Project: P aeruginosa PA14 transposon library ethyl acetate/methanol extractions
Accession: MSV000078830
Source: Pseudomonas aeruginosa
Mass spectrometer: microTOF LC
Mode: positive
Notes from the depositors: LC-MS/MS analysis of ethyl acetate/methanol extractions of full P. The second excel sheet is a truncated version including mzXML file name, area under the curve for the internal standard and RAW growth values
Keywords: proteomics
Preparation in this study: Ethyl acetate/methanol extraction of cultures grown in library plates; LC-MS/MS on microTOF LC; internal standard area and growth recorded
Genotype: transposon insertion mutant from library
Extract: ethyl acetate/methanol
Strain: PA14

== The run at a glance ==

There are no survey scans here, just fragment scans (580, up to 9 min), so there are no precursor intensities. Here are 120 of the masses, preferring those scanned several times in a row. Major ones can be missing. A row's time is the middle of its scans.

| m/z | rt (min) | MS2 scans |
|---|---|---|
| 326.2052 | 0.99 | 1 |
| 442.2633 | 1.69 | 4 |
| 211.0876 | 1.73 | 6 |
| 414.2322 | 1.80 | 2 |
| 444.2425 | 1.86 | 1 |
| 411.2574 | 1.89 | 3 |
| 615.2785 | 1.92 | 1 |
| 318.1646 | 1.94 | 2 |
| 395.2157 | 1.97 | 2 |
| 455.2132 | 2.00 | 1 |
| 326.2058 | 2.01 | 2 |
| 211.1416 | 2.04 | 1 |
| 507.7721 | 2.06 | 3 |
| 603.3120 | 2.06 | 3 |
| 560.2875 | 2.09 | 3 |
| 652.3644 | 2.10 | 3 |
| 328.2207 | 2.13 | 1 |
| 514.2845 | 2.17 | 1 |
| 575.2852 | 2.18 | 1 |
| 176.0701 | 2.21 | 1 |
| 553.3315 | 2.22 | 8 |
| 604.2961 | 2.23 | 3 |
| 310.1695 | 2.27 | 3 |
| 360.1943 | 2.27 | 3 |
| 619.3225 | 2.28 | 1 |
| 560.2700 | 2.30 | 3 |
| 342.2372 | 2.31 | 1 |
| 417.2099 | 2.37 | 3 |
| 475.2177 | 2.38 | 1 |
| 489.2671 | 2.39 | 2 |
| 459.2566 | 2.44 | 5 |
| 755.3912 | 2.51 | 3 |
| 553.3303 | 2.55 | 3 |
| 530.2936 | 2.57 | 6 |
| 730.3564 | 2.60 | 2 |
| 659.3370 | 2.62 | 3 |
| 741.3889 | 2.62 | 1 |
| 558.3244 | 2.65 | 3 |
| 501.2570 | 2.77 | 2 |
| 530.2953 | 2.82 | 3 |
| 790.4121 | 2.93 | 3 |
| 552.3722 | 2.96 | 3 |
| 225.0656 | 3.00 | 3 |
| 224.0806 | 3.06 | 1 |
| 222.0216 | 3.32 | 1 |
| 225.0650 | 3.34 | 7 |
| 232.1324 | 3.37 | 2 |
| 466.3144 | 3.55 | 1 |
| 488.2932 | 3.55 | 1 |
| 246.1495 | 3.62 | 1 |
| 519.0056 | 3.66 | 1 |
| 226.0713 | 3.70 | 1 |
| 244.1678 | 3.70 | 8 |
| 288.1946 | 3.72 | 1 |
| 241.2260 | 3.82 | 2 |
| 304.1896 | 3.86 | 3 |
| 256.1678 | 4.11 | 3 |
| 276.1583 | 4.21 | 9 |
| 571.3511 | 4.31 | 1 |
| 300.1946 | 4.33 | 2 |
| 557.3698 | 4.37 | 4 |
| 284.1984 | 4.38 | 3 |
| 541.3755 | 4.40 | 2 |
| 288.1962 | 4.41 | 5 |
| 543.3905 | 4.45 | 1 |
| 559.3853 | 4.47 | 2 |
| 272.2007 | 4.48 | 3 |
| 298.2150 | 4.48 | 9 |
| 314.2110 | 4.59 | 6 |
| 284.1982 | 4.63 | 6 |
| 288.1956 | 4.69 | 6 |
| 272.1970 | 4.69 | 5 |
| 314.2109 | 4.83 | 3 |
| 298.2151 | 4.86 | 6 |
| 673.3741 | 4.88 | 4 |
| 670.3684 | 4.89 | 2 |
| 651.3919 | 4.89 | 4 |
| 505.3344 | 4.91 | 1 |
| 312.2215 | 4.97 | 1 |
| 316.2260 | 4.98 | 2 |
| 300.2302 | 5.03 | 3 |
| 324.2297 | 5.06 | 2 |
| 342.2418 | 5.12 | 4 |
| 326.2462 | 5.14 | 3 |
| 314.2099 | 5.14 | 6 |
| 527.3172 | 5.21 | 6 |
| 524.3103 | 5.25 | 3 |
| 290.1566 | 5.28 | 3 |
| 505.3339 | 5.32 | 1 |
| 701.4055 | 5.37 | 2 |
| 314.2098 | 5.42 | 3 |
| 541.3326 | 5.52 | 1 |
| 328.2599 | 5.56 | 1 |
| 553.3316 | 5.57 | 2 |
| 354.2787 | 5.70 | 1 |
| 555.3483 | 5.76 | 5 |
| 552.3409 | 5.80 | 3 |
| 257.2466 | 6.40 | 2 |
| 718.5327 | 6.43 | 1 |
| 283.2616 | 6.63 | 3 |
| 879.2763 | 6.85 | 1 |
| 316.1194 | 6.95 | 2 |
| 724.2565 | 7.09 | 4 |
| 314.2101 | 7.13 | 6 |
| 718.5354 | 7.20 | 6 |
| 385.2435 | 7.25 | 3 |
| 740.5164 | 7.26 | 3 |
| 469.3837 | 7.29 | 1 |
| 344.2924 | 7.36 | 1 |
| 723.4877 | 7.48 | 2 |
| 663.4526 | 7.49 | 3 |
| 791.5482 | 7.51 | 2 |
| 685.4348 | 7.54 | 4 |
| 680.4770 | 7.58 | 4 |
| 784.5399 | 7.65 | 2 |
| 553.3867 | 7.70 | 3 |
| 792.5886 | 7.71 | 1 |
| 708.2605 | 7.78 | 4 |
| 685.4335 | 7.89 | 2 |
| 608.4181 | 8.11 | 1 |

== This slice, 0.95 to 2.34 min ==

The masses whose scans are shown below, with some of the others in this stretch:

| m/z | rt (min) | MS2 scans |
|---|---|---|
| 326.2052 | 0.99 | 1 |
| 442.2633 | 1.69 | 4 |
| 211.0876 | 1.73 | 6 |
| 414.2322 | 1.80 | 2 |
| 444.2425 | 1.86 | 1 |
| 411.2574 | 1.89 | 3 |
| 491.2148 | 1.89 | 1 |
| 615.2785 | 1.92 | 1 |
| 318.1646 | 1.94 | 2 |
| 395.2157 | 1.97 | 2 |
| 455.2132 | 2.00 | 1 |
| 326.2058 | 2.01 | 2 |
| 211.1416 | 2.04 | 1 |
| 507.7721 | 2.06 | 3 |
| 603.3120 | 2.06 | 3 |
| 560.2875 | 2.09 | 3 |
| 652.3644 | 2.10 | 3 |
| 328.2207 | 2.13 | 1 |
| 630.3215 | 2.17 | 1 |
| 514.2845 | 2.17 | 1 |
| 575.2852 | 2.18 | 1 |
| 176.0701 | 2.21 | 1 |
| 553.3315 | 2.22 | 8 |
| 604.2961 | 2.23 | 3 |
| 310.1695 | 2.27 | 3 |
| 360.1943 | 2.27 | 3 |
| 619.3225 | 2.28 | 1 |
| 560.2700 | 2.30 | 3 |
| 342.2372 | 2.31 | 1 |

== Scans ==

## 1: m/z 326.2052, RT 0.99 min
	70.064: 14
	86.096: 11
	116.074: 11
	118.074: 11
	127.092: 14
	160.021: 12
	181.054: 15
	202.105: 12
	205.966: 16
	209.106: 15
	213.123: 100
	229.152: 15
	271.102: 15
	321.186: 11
Likely formula C16H27N3O4 ([M+H]+, ion C16H28N3O4+). Class: Polypeptides. A better scan would help confirm this.
Chance of each structure for C16H27N3O4 [M+H]+:
Ile-Pro-Pro, CCC(C)C(N)C(=O)N1CCCC1C(=O)N1CCCC1C(=O)O 0.28
Leu-Pro-Pro, CC(C)CC(N)C(=O)N1CCCC1C(=O)N1CCCC1C(=O)O 0.24
not listed 0.48
Peak formulas, by exact mass:
70.064: C4H8N+
86.096: C5H12N+
202.105: C9H16NO4+ loss of C7H12N2
209.106: C14H13N2+
213.123: C10H17N2O3+ loss of C6H11NO

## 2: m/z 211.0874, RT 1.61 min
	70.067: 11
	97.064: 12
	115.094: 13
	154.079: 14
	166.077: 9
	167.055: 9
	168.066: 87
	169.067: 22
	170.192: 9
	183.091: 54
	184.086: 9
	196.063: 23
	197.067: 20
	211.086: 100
Likely formula C13H10N2O ([M+H]+, ion C13H11N2O+).

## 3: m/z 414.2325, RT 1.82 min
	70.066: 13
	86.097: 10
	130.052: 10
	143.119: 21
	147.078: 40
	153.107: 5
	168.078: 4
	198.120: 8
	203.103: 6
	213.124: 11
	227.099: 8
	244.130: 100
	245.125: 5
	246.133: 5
Tentative composition C18H32N5O6+. A better scan would help confirm this.
Peak formulas, by exact mass:
70.066: C4H8N+
86.097: C5H12N+
143.119: C7H15N2O+
203.103: C8H15N2O4+
213.124: C10H17N2O3+
227.099: C5H15N4O6+ loss of C13H17N
244.130: C10H18N3O4+ loss of C8H14N2O2
245.125: C9H17N4O4+ loss of C9H15NO2

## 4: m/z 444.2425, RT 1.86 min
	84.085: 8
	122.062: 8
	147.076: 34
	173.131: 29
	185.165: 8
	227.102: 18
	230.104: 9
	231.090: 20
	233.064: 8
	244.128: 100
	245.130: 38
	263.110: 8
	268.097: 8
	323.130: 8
Likely formula C19H33N5O7 ([M+H]+, ion C19H34N5O7+). A better scan would help confirm this.
Chance of each structure for C19H33N5O7 [M+H]+:
CC(C)C(NC(=O)C(N)C(C)O)C(=O)N1CCCC1C(=O)NC(CCC(N)=O)C(=O)O (in silico) 0.06
CCC(C)C(NC(=O)C(N)CO)C(=O)N1CCCC1C(=O)NC(CCC(N)=O)C(=O)O (in silico) 0.04
not listed 0.90
Peak formulas, by exact mass:
122.062: C7H8NO+
147.076: C5H11N2O3+
173.131: C13H17+
185.165: C10H21N2O+
227.102: C10H15N2O4+
233.064: C9H13O7+
244.128: C10H18N3O4+
263.110: C11H19O7+ loss of C8H15N5
268.097: C16H14NO3+

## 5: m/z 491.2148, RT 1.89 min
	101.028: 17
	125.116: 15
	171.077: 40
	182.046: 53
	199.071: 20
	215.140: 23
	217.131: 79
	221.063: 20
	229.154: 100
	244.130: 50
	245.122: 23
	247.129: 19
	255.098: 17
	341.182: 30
Likely formula C20H34N4O8S ([M+H]+, ion C20H35N4O8S+). Class: Polypeptides. A better scan would help confirm this.
Peak formulas, by exact mass:
171.077: C7H11N2O3+
199.071: C8H11N2O4+
215.140: C10H19N2O3+
229.154: C11H21N2O3+

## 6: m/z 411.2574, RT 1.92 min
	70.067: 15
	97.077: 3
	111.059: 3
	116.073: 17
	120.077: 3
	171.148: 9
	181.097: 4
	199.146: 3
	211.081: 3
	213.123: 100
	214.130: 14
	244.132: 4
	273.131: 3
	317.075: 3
Tentative composition C20H35N4O5+. A better scan would help confirm this.
Chance of each structure for C20H34N4O5 [M+H]+:
CC(C)C(N)C(=O)NC(C(=O)N1CCCC1C(=O)N1CCCC1C(=O)O)C(C)C 0.31
not listed 0.69
Peak formulas, by exact mass:
171.148: C9H19N2O+
213.123: C10H17N2O3+ loss of C10H18N2O2

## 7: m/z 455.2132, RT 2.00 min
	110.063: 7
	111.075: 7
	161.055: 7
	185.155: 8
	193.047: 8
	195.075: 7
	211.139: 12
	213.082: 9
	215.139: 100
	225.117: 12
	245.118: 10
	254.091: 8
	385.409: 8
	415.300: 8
Likely formula C20H30N4O8 ([M+H]+, ion C20H31N4O8+). A better scan would help confirm this.
Chance of each structure for C20H30N4O8 [M+H]+:
CC(C)C(NC(=O)C1CCCN1C(=O)C(CCC(=O)O)NC(=O)C1CCC(=O)N1)C(=O)O (in silico) 0.13
not listed 0.87
Peak formulas, by exact mass:
161.055: C5H9N2O4+
185.155: C11H21O2+
195.075: C9H11N2O3+
211.139: C6H19N4O4+
213.082: C4H13N4O6+
215.139: C10H19N2O3+
245.118: C15H17O3+

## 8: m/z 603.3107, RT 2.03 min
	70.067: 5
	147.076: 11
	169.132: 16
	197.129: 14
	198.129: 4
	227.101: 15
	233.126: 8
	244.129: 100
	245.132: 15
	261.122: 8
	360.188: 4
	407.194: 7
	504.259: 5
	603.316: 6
[M+H]+ of C29H42N6O8; probably CC(C)C(N)C(=O)N1CCCC1C(=O)NC(Cc1ccc(O)cc1)C(=O)N1CCCC1C(=O)NC(CCC(N)=O)C(=O)O or a near isomer. Class: Polypeptides. A better scan would help confirm this.
Peak formulas, by exact mass:
70.067: C4H8N+
147.076: C5H11N2O3+
197.129: C10H17N2O2+
244.129: C10H18N3O4+
603.316: precursor

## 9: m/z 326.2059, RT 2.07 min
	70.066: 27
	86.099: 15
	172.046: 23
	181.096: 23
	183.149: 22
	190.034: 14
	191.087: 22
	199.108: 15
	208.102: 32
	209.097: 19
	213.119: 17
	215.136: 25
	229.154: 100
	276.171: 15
Tentative composition C16H28N3O4+. A better scan would help confirm this.
Chance of each structure for C16H27N3O4 [M+H]+:
Ile-Pro-Pro, CCC(C)C(N)C(=O)N1CCCC1C(=O)N1CCCC1C(=O)O 0.22
Leu-Pro-Pro, CC(C)CC(N)C(=O)N1CCCC1C(=O)N1CCCC1C(=O)O 0.22
not listed 0.56
Peak formulas, by exact mass:
70.066: C4H8N+
181.096: C9H13N2O2+ loss of C7H15NO2
183.149: C10H19N2O+ loss of C6H9NO3
199.108: C9H15N2O3+ loss of C7H13NO
229.154: C11H21N2O3+ loss of C5H7NO
276.171: C15H22N3O2+

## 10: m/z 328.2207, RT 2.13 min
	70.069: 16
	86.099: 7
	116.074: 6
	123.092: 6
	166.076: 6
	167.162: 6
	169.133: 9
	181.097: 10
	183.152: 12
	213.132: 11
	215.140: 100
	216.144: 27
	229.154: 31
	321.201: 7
Likely formula C16H29N3O4 ([M+H]+, ion C16H30N3O4+). A better scan would help confirm this.
Chance of each structure for C16H29N3O4 [M+H]+:
Ile-Pro-Val, CCC(C)C(N)C(=O)N1CCCC1C(=O)NC(C(=O)O)C(C)C 0.14
CCC(C)C(NC(=O)C1CCCN1C(=O)C(N)C(C)C)C(=O)O 0.05
not listed 0.81
Peak formulas, by exact mass:
123.092: C7H11N2+
169.133: C9H17N2O+ loss of C7H13NO3
181.097: C9H13N2O2+ loss of C7H17NO2
215.140: C10H19N2O3+ loss of C6H11NO
229.154: C11H21N2O3+ loss of C5H9NO

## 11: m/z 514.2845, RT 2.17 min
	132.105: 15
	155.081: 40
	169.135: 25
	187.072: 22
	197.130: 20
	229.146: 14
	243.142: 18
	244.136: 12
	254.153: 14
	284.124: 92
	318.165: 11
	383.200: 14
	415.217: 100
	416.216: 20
Tentative composition C23H40N5O8+. A better scan would help confirm this.
Peak formulas, by exact mass:
155.081: C7H11N2O2+
169.135: C9H17N2O+
187.072: C7H11N2O4+
197.130: C10H17N2O2+
244.136: C15H18NO2+
254.153: C17H20NO+
284.124: C12H18N3O5+
415.217: C18H31N4O7+ loss of C5H9NO

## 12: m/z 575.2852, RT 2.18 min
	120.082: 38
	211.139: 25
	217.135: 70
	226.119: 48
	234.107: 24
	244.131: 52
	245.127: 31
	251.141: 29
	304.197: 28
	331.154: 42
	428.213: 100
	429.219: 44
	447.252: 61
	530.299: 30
[M+H]+ of C27H38N6O8; a weak lead is NC(=O)CCC(NC(=O)C1CCCN1C(=O)C1CCCN1C(=O)C(N)Cc1ccccc1)C(=O)NC(CO)C(=O)O or something close to it. Class: Polypeptides. A better scan would help confirm this.
Peak formulas, by exact mass:
120.082: C8H10N+
211.139: C6H19N4O4+
217.135: C13H17N2O+
226.119: C10H16N3O3+
234.107: C8H16N3O5+
245.127: C14H17N2O2+
304.197: C12H26N5O4+

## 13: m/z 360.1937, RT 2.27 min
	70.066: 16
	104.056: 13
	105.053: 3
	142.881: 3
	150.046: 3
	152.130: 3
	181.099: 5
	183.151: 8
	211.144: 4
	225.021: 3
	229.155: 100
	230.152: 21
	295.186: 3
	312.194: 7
Likely formula C16H29N3O4S ([M+H]+, ion C16H30N3O4S+).
Chance of each structure for C16H29N3O4S [M+H]+:
Met-Pro-Ile, CCC(C)C(NC(=O)C1CCCN1C(=O)C(N)CCSC)C(=O)O 0.26
Met-Pro-Leu, CSCCC(N)C(=O)N1CCCC1C(=O)NC(CC(C)C)C(=O)O 0.21
not listed 0.53
Peak formulas, by exact mass:
70.066: C4H8N+
183.151: C10H19N2O+ loss of C6H11NO3S
229.155: C11H21N2O3+ loss of C5H9NOS

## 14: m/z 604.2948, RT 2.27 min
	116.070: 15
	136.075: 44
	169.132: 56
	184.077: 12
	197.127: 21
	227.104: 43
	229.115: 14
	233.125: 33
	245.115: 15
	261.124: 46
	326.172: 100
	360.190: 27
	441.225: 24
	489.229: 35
Likely formula C29H41N5O9 ([M+H]+, ion C29H42N5O9+). A better scan would help confirm this.
Chance of each structure for C29H41N5O9 [M+H]+:
beta-casochemotide-1, CC(C)C(NC(=O)C1CCCN1C(=O)C(N)Cc1ccc(O)cc1)C(=O)NC(CCC(=O)O)C(=O)N1CCCC1C(=O)O 0.43
not listed 0.57
Peak formulas, by exact mass:
116.070: C5H10NO2+
136.075: C8H10NO+
184.077: C12H10NO+
197.127: C10H17N2O2+
227.104: C10H15N2O4+
229.115: C5H17N4O6+
233.125: C8H17N4O4+

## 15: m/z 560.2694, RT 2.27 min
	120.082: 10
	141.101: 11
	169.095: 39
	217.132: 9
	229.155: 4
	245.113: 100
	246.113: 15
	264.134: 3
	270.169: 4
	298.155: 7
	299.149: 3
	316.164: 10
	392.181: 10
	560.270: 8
[M+H]+ of C27H37N5O8; probably CC(N)C(=O)N1CCCC1C(=O)NC(Cc1ccccc1)C(=O)N1CCCC1C(=O)NC(CCC(=O)O)C(=O)O or a near isomer. Class: Polypeptides.
Peak formulas, by exact mass:
120.082: C8H10N+
141.101: C7H13N2O+
245.113: C10H17N2O5+
246.113: C14H16NO3+
298.155: C17H20N3O2+
560.270: precursor

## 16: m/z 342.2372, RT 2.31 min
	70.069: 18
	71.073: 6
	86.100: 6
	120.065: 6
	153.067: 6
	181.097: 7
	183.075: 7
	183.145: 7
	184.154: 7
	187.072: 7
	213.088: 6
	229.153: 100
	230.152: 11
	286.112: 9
[M+H]+ of C17H31N3O4; a weak lead is diprotin A, CCC(C)C(N)C(=O)N1CCCC1C(=O)NC(C(=O)O)C(C)CC or something close to it.
Chance of each structure for C17H31N3O4 [M+H]+:
diprotin A, CCC(C)C(N)C(=O)N1CCCC1C(=O)NC(C(=O)O)C(C)CC 0.32
Ile-Pro-Leu, CCC(C)C(N)C(=O)N1CCCC1C(=O)NC(CC(C)C)C(=O)O 0.10
Leu-Pro-Ile, CCC(C)C(NC(=O)C1CCCN1C(=O)C(N)CC(C)C)C(=O)O 0.03
not listed 0.55
Peak formulas, by exact mass:
120.065: C4H10NO3+
153.067: C7H9N2O2+ loss of C10H23NO2
181.097: C9H13N2O2+ loss of C8H19NO2
183.075: C8H11N2O3+ loss of C9H21NO
187.072: C7H11N2O4+ loss of C10H21N
213.088: C9H13N2O4+ loss of C8H19N
229.153: C11H21N2O3+ loss of C6H11NO

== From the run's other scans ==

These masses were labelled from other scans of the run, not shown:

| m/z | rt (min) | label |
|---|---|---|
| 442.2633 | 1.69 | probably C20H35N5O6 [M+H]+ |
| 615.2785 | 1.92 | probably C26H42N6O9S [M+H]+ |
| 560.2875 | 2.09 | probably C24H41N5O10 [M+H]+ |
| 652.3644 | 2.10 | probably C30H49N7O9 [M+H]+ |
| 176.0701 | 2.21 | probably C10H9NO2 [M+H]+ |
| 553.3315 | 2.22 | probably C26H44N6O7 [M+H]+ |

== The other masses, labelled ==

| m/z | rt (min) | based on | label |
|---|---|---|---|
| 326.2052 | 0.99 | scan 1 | probably C16H27N3O4 [M+H]+ |
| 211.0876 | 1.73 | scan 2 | probably C13H10N2O [M+H]+ |
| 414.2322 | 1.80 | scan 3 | tentatively C18H32N5O6+ |
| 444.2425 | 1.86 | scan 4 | probably C19H33N5O7 [M+H]+ |
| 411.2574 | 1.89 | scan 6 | tentatively C20H35N4O5+ |
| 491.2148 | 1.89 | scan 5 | probably C20H34N4O8S [M+H]+ |
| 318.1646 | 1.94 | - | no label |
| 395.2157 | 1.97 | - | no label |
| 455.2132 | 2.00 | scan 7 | probably C20H30N4O8 [M+H]+ |
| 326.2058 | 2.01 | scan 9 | tentatively C16H28N3O4+ |
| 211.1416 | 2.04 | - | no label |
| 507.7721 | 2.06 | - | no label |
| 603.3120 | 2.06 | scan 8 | likely CC(C)C(N)C(=O)N1CCCC1C(=O)NC(Cc1ccc(O)cc1)C(=O)N1CCCC1C(=O)NC(CCC(N)=O)C(=O)O or an isomer, C29H42N6O8 [M+H]+ |
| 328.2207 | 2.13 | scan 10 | probably C16H29N3O4 [M+H]+ |
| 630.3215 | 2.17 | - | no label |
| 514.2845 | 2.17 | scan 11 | tentatively C23H40N5O8+ |
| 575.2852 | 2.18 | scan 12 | tentatively NC(=O)CCC(NC(=O)C1CCCN1C(=O)C1CCCN1C(=O)C(N)Cc1ccccc1)C(=O)NC(CO)C(=O)O or an isomer, C27H38N6O8 [M+H]+ |
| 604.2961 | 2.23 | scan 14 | probably C29H41N5O9 [M+H]+ |
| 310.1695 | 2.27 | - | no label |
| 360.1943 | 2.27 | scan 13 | probably C16H29N3O4S [M+H]+ |
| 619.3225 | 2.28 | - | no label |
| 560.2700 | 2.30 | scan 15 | likely CC(N)C(=O)N1CCCC1C(=O)NC(Cc1ccccc1)C(=O)N1CCCC1C(=O)NC(CCC(=O)O)C(=O)O or an isomer, C27H37N5O8 [M+H]+ |
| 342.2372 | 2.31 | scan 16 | tentatively diprotin A or an isomer, C17H31N3O4 [M+H]+ |